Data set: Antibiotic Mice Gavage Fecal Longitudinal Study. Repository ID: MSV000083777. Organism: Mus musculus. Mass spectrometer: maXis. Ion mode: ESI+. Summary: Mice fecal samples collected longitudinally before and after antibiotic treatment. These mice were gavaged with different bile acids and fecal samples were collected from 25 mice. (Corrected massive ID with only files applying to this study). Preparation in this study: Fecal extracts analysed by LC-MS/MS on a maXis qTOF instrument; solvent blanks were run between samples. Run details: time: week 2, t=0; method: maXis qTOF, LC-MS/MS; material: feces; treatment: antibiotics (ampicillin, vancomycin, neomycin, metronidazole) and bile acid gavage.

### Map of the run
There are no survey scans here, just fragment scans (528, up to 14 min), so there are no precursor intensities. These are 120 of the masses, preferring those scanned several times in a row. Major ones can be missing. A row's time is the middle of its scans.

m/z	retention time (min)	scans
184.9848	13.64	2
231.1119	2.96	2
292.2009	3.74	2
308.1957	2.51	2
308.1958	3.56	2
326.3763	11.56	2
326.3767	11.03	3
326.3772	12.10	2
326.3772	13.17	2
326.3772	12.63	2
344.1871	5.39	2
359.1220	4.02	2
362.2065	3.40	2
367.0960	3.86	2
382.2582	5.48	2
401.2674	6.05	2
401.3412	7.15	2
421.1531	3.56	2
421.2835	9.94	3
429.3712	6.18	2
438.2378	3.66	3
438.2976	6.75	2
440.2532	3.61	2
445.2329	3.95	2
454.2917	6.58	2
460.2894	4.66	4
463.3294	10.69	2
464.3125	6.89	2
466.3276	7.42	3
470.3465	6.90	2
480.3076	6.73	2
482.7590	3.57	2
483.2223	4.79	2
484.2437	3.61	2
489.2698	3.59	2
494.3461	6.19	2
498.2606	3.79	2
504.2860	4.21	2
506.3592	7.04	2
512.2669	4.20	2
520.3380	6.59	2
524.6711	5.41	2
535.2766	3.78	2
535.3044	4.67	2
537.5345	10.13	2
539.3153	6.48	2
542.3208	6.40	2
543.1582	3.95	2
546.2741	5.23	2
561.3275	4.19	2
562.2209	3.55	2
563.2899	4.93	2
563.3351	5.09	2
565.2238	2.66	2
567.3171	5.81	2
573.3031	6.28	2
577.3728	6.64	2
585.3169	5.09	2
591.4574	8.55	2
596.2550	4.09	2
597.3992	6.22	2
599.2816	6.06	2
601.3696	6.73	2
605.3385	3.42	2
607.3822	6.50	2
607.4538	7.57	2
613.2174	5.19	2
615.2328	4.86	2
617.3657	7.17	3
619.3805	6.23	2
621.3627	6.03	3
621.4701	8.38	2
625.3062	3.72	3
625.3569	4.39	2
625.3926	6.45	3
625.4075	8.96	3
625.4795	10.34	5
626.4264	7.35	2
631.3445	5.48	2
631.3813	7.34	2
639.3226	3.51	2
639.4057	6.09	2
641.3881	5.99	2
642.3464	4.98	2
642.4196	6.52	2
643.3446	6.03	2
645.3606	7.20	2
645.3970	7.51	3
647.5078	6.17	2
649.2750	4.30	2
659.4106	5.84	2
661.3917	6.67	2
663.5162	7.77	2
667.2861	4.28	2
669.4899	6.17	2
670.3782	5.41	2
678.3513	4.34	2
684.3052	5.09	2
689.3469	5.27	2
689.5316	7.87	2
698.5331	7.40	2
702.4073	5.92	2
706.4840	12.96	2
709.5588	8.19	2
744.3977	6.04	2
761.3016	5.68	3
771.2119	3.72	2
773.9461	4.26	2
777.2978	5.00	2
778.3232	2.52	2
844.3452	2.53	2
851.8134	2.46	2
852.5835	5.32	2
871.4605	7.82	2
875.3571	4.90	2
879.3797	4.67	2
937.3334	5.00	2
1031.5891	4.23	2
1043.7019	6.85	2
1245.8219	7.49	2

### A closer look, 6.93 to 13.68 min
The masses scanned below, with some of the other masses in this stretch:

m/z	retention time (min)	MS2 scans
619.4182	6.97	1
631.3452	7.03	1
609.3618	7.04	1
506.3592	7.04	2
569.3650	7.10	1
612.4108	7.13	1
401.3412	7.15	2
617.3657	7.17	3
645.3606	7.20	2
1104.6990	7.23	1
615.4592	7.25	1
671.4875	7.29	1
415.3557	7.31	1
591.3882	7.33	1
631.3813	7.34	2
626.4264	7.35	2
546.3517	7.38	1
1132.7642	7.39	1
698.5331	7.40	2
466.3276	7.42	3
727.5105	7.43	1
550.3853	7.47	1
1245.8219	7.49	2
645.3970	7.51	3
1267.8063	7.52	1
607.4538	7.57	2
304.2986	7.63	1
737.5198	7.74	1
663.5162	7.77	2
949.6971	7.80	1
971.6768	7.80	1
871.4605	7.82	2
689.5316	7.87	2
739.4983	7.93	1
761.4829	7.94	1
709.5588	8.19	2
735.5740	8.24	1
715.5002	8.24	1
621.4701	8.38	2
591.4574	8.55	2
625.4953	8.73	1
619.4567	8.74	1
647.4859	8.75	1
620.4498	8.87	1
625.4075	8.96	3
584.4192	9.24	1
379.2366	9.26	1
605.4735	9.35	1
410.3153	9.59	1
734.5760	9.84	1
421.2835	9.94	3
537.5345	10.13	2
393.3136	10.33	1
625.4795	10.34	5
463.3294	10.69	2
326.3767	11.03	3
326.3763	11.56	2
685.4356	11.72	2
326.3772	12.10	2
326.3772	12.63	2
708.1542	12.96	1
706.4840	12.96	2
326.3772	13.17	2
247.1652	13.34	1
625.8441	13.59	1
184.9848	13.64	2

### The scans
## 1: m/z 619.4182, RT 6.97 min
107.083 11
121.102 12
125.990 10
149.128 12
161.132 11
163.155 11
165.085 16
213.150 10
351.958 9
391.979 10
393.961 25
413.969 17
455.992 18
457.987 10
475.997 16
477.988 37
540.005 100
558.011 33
Ion formula probably C36H59O8+. Some main peaks are unassigned, so the spectrum may be mixed.

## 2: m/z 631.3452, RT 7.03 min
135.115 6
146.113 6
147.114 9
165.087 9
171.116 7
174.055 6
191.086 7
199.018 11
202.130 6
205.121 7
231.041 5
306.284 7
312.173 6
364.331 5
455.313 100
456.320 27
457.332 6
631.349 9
Likely formula C33H52O10 ([M+Na]+, ion C33H52NaO10+). Class: Steroids and steroid derivatives.
Annotated peaks: 171.116 = C13H15+; 191.086 = C15H11+; 205.121 = C11H18NaO2+; 455.313 = C27H44NaO4+; 457.332 = C29H45O4+; 631.349 = precursor

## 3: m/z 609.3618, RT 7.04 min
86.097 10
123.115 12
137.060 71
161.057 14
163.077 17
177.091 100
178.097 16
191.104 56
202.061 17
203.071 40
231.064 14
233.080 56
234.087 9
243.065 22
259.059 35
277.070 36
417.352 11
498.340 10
Elutes with scan 2, and together they fit one molecule, C33H52O10, as [M+Na]+ there and [M+H]+ here. Without that clue: By mass alone: 86.097 C5H12N+.

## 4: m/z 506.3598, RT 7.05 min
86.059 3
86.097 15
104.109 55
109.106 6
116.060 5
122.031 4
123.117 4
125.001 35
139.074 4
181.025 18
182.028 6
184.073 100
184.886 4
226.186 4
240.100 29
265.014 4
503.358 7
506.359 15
Likely formula C26H52NO6P ([M+H]+, ion C26H53NO6P+). Class: Glycerophospholipids. This scan alone may not settle the call.
Annotated peaks: 181.025 = C5H10O5P+; 184.073 = C5H15NO4P+; 240.100 = C8H19NO5P+; 506.359 = precursor

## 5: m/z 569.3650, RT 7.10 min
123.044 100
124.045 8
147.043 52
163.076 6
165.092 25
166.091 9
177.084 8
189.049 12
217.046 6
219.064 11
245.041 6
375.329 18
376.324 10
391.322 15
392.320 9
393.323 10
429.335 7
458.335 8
Likely formula C31H52O9 ([M+H]+, ion C31H53O9+). This scan alone may not settle the call.
Annotated peaks: 123.044 = C7H7O2+; 147.043 = C9H7O2+; 163.076 = C10H11O2+; 219.064 = C12H11O4+; 391.322 = C25H43O3+; 393.323 = C21H45O6+; 429.335 = C28H45O3+

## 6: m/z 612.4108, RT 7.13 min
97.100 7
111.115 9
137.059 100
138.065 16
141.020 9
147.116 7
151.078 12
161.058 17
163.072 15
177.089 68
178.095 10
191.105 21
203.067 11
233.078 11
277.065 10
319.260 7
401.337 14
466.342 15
Ion formula probably C33H58NO9+. This scan alone may not settle the call.

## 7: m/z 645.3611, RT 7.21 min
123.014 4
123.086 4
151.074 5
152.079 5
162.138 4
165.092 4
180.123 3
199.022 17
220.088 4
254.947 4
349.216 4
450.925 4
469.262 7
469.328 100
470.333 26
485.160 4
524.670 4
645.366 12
Likely formula C34H54O10 ([M+Na]+, ion C34H54NaO10+).
Annotated peaks: 151.074 = C9H11O2+; 199.022 = C8H7O6+; 349.216 = C24H29O2+; 469.328 = C28H46NaO4+; 645.366 = precursor

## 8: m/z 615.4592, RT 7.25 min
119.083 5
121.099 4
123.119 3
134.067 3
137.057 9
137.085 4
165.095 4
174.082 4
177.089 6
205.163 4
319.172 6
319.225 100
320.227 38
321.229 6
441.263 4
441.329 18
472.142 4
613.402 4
Ion formula probably C36H64NaO6+. This scan alone may not settle the call.
Annotated peaks: 137.057 = C6H10NaO2+; 177.089 = C9H14NaO2+

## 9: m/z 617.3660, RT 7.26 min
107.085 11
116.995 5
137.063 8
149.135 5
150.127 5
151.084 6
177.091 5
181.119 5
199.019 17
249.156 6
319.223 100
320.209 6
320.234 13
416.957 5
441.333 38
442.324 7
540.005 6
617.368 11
Ion formula probably C33H54NaO9+. This scan alone may not settle the call.
Annotated peaks: 107.085 = C8H11+; 177.091 = C11H13O2+; 181.119 = C9H18NaO2+; 319.223 = C18H32NaO3+; 320.234 = C20H32O3+•; 441.333 = C27H46NaO3+; 617.368 = precursor

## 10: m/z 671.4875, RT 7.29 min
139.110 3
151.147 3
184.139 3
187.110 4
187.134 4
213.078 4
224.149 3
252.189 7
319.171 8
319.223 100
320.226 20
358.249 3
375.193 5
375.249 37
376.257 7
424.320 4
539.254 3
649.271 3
Ion formula probably C39H68NaO7+.
Annotated peaks: 319.171 = C13H28NaO7+; 319.223 = C18H32NaO3+; 375.249 = C21H36NaO4+

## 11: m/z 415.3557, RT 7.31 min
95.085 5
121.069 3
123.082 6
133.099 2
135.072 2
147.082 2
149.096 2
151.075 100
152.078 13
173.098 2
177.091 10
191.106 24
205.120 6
Ion formula probably C28H47O2+. Class: Prenol lipids.
Structure candidates for C28H46O2 [M+H]+, most likely first: CC(C)=CCCC(C)CCCC(C)CCCC1(C)CCc2cc(O)c(C)c(C)c2O1, p=23%; CC(C)=CCCC(C)CCCC(C)CCCC1(C)CCc2c(C)c(O)cc(C)c2O1, p=13%; not listed, p=64%
Annotated peaks: 95.085 = C7H11+; 151.075 = C9H11O2+; 177.091 = C11H13O2+; 191.106 = C12H15O2+

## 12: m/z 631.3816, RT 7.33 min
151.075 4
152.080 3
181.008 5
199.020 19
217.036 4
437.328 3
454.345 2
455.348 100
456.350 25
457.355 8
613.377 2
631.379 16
Likely formula C34H56O9 ([M+Na]+, ion C34H56NaO9+).
Annotated peaks: 151.075 = C9H11O2+; 455.348 = C28H48NaO3+; 631.379 = precursor

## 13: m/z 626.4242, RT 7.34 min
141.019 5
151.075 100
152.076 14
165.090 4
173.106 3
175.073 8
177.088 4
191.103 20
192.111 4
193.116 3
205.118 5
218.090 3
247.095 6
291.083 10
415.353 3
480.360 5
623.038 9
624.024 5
Appears at about the same time as scan 12, and together they fit one molecule, C34H56O9, as [M+Na]+ there and [M+NH4]+ here. So this ion is probably C34H60NO9+.
Annotated peaks: 141.019 = C6H5O4+; 151.075 = C9H11O2+; 165.090 = C10H13O2+; 247.095 = C14H15O4+

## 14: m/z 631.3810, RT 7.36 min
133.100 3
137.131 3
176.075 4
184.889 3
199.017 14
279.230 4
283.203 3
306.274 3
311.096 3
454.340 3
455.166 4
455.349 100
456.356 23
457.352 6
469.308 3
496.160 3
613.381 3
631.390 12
Likely formula C34H56O9 ([M+Na]+, ion C34H56NaO9+).
Annotated peaks: 455.349 = C28H48NaO3+

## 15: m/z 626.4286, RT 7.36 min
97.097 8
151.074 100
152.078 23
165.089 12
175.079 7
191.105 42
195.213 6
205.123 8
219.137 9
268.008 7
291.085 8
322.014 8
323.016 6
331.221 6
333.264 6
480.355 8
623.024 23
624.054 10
Appears at about the same time as scan 12, and together they fit one molecule, C34H56O9, as [M+Na]+ there and [M+NH4]+ here. The ion is then C34H60NO9+.

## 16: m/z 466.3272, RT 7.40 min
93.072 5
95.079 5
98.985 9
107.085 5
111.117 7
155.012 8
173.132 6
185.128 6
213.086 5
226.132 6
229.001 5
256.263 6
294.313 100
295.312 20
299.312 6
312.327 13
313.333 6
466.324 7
The ion is C23H49NO6P+.

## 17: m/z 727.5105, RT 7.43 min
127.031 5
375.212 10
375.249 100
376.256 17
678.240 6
Ion formula probably C42H72NaO8+. This scan alone may not settle the call.
Annotated peaks: 375.249 = C21H36NaO4+

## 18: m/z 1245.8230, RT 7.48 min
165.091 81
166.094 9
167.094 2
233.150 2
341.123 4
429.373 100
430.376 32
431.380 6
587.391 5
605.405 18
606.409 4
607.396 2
Ion formula probably C70H117O18+.
Annotated peaks: 165.091 = C10H13O2+; 341.123 = C16H21O8+; 429.373 = C29H49O2+

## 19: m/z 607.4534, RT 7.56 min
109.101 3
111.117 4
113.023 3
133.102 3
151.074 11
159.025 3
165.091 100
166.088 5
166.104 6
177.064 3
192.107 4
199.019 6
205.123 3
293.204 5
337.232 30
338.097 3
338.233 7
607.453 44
Ion formula probably C34H64NaO7+. This scan alone may not settle the call.
Annotated peaks: 111.117 = C8H15+; 151.074 = C7H12NaO2+; 165.091 = C10H13O2+; 607.453 = precursor

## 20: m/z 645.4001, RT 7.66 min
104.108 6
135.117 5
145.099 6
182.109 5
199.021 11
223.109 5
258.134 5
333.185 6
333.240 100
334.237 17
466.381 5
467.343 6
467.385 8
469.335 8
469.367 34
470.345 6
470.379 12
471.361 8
Likely formula C35H58O9 ([M+Na]+, ion C35H58NaO9+). This scan alone may not settle the call.
Annotated peaks: 135.117 = C10H15+; 199.021 = C6H8NaO6+; 223.109 = C14H16NaO+; 333.185 = C23H25O2+; 333.240 = C19H34NaO3+; 469.335 = C23H49O9+

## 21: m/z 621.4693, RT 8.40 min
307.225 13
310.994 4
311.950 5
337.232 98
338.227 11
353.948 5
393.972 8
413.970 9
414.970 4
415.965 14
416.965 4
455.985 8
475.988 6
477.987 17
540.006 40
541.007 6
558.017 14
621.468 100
Ion formula probably C35H66NaO7+. This scan alone may not settle the call.

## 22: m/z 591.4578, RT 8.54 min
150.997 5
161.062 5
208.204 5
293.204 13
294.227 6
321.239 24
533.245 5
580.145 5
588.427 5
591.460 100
Ion formula probably C34H64NaO6+. This scan alone may not settle the call.

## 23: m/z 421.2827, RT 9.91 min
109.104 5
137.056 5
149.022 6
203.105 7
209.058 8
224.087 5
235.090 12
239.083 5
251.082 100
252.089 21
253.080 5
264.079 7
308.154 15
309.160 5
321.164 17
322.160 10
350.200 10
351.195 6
Tentatively 1-(2-ethylhexylamino)-4-(pentylamino)anthracene-9,10-dione, CCCCCNc1ccc(NCC(CC)CCCC)c2c1C(=O)c1ccccc1C2=O or a related isomer (C27H36N2O2, [M+H]+). Class: Anthracenes. This scan alone may not settle the call.
Structure candidates for C27H36N2O2 [M+H]+, most likely first: 1-(2-ethylhexylamino)-4-(pentylamino)anthracene-9,10-dione, CCCCCNc1ccc(NCC(CC)CCCC)c2c1C(=O)c1ccccc1C2=O, p=7%; CCCCC(CC)CNc1ccc(NCCC(C)C)c2c1C(=O)c1ccccc1C2=O, p=3%; CCCCCCCCNc1ccc(NCCCCC)c2c1C(=O)c1ccccc1C2=O (in silico), p=3%; not listed, p=87%
Annotated peaks: 251.082 = C15H11N2O2+; 252.089 = C15H12N2O2+•; 350.200 = C22H26N2O2+•

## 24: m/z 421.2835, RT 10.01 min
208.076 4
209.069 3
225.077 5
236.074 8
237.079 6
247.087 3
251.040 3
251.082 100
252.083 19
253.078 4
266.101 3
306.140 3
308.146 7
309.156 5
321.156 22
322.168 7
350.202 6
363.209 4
Likely formula C27H36N2O2 ([M+H]+, ion C27H37N2O2+). This scan alone may not settle the call.
Structure candidates for C27H36N2O2 [M+H]+, most likely first: 1-(2-ethylhexylamino)-4-(pentylamino)anthracene-9,10-dione, CCCCCNc1ccc(NCC(CC)CCCC)c2c1C(=O)c1ccccc1C2=O, p=9%; CCCCCCCCNc1ccc(NCCCCC)c2c1C(=O)c1ccccc1C2=O (in silico), p=7%; not listed, p=84%
Annotated peaks: 251.082 = C15H11N2O2+

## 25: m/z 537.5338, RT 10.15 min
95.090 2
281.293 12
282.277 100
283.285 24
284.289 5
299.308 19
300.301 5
Tentatively N-[2-(hexadecanoylamino)ethyl]hexadecanamide, CCCCCCCCCCCCCCCC(=O)NCCNC(=O)CCCCCCCCCCCCCCC or a related isomer (C34H68N2O2, [M+H]+). Class: Fatty Acyls.
Annotated peaks: 282.277 = C18H36NO+

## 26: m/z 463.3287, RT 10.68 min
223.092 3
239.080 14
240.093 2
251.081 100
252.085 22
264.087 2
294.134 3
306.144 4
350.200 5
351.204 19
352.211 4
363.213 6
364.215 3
Likely formula C30H42N2O2 ([M+H]+, ion C30H43N2O2+). This scan alone may not settle the call.
Structure candidates for C30H42N2O2 [M+H]+, most likely first: 1,4-bis(2-ethylhexylamino)anthracene-9,10-dione, CCCCC(CC)CNc1ccc(NCC(CC)CCCC)c2c1C(=O)c1ccccc1C2=O, p=13%; 1,4-bis(octylamino)anthracene-9,10-dione, CCCCCCCCNc1ccc(NCCCCCCCC)c2c1C(=O)c1ccccc1C2=O, p=11%; not listed, p=76%
Annotated peaks: 239.080 = C14H11N2O2+; 251.081 = C15H11N2O2+

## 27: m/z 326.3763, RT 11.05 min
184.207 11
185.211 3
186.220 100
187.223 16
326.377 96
Tentatively Didecyl-dimethylammonium, CCCCCCCCCC[N+](C)(C)CCCCCCCCCC or a related isomer (C22H48N, [M]+). Class: Organonitrogen compounds. This scan alone may not settle the call.
Annotated peaks: 186.220 = C12H28N+; 326.377 = precursor

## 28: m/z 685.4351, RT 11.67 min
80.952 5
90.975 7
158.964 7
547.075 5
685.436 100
The ion is C42H63NaO4P+. Another ion of the same compound would help confirm this.

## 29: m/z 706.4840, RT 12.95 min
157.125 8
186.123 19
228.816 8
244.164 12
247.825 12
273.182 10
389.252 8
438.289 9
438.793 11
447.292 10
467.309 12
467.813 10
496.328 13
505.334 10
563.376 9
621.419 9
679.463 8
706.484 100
No annotation.

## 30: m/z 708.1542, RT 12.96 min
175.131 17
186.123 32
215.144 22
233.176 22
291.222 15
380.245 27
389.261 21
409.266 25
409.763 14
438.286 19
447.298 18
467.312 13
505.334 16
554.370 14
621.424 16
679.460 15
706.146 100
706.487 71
Not annotated.

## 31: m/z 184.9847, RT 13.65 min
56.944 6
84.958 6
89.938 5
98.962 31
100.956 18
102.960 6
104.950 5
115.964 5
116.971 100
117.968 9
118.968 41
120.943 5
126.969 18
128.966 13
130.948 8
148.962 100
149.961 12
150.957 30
Likely inorganic or metal-containing ion.

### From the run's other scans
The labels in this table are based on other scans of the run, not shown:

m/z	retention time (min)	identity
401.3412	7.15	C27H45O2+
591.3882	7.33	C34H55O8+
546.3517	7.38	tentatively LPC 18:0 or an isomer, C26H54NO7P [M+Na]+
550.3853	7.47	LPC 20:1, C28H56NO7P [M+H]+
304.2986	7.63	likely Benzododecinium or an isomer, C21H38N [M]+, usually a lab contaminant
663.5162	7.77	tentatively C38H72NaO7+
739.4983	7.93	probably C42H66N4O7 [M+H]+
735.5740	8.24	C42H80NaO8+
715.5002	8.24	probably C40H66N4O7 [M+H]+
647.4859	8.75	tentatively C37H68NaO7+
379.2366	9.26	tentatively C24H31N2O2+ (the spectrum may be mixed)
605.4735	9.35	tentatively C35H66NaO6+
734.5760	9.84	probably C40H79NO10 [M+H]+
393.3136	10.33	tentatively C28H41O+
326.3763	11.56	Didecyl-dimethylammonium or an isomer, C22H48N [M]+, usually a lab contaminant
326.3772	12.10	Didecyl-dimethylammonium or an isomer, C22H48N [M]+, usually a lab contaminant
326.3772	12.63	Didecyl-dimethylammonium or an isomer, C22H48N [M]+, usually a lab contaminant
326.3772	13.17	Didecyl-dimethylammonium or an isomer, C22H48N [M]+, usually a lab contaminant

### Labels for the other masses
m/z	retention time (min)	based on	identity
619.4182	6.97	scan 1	tentatively C36H59O8+ (the spectrum may be mixed)
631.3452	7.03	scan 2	probably C33H52O10 [M+Na]+
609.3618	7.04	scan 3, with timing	probably [M+H]+ of the molecule that gives 631.3452 (C33H52O10)
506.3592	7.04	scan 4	probably C26H52NO6P [M+H]+
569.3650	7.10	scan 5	probably C31H52O9 [M+H]+
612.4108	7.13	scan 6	tentatively C33H58NO9+
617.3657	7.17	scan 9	tentatively C33H54NaO9+
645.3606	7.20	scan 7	probably C34H54O10 [M+Na]+
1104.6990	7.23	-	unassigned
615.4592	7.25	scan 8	tentatively C36H64NaO6+
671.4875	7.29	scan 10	tentatively C39H68NaO7+
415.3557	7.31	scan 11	tentatively C28H47O2+
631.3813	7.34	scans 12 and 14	probably C34H56O9 [M+Na]+
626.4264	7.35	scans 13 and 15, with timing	probably [M+NH4]+ of the molecule that gives 631.3813 (C34H56O9)
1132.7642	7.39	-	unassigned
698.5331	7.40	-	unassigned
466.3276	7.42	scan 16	probably C23H49NO6P+
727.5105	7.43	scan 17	tentatively C42H72NaO8+
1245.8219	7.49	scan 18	tentatively C70H117O18+
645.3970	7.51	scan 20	probably C35H58O9 [M+Na]+
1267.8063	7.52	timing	probably [2M+Na]+ of the molecule that gives 645.3970 (C35H58O9)
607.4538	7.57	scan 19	tentatively C34H64NaO7+
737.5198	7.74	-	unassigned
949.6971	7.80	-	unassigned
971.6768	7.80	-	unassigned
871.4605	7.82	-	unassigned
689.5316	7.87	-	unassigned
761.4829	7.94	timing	probably [M+Na]+ of the molecule that gives 739.4983 (C42H66N4O7)
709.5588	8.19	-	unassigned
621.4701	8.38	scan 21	tentatively C35H66NaO7+
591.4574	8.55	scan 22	tentatively C34H64NaO6+
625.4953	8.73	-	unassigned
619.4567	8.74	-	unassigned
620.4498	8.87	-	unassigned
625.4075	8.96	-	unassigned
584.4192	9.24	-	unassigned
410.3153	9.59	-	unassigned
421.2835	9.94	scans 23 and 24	tentatively 1-(2-ethylhexylamino)-4-(pentylamino)anthracene-9,10-dione or an isomer, C27H36N2O2 [M+H]+, usually a lab contaminant
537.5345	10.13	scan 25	tentatively N-[2-(hexadecanoylamino)ethyl]hexadecanamide or an isomer, C34H68N2O2 [M+H]+, usually a lab contaminant
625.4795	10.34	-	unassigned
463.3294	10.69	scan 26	probably C30H42N2O2 [M+H]+
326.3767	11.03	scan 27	tentatively Didecyl-dimethylammonium or an isomer, C22H48N [M]+, usually a lab contaminant
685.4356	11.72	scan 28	probably C42H63NaO4P+
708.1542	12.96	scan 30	unassigned
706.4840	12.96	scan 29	unassigned
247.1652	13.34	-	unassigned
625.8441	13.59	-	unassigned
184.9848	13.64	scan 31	probably an inorganic or metal-containing ion

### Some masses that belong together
- At 7.03 min, 2 masses probably come from one molecule, C33H52O10: 631.3452 [M+Na]+ and 609.3618 [M+H]+.
- At 7.34 min, 2 masses probably come from one molecule, C34H56O9: 631.3813 [M+Na]+ and 626.4264 [M+NH4]+.
- At 7.51 min, 2 masses probably come from one molecule, C35H58O9: 645.3970 [M+Na]+ and 1267.8063 [2M+Na]+.
- At 7.93 min, 2 masses probably come from one molecule, C42H66N4O7: 739.4983 [M+H]+ and 761.4829 [M+Na]+.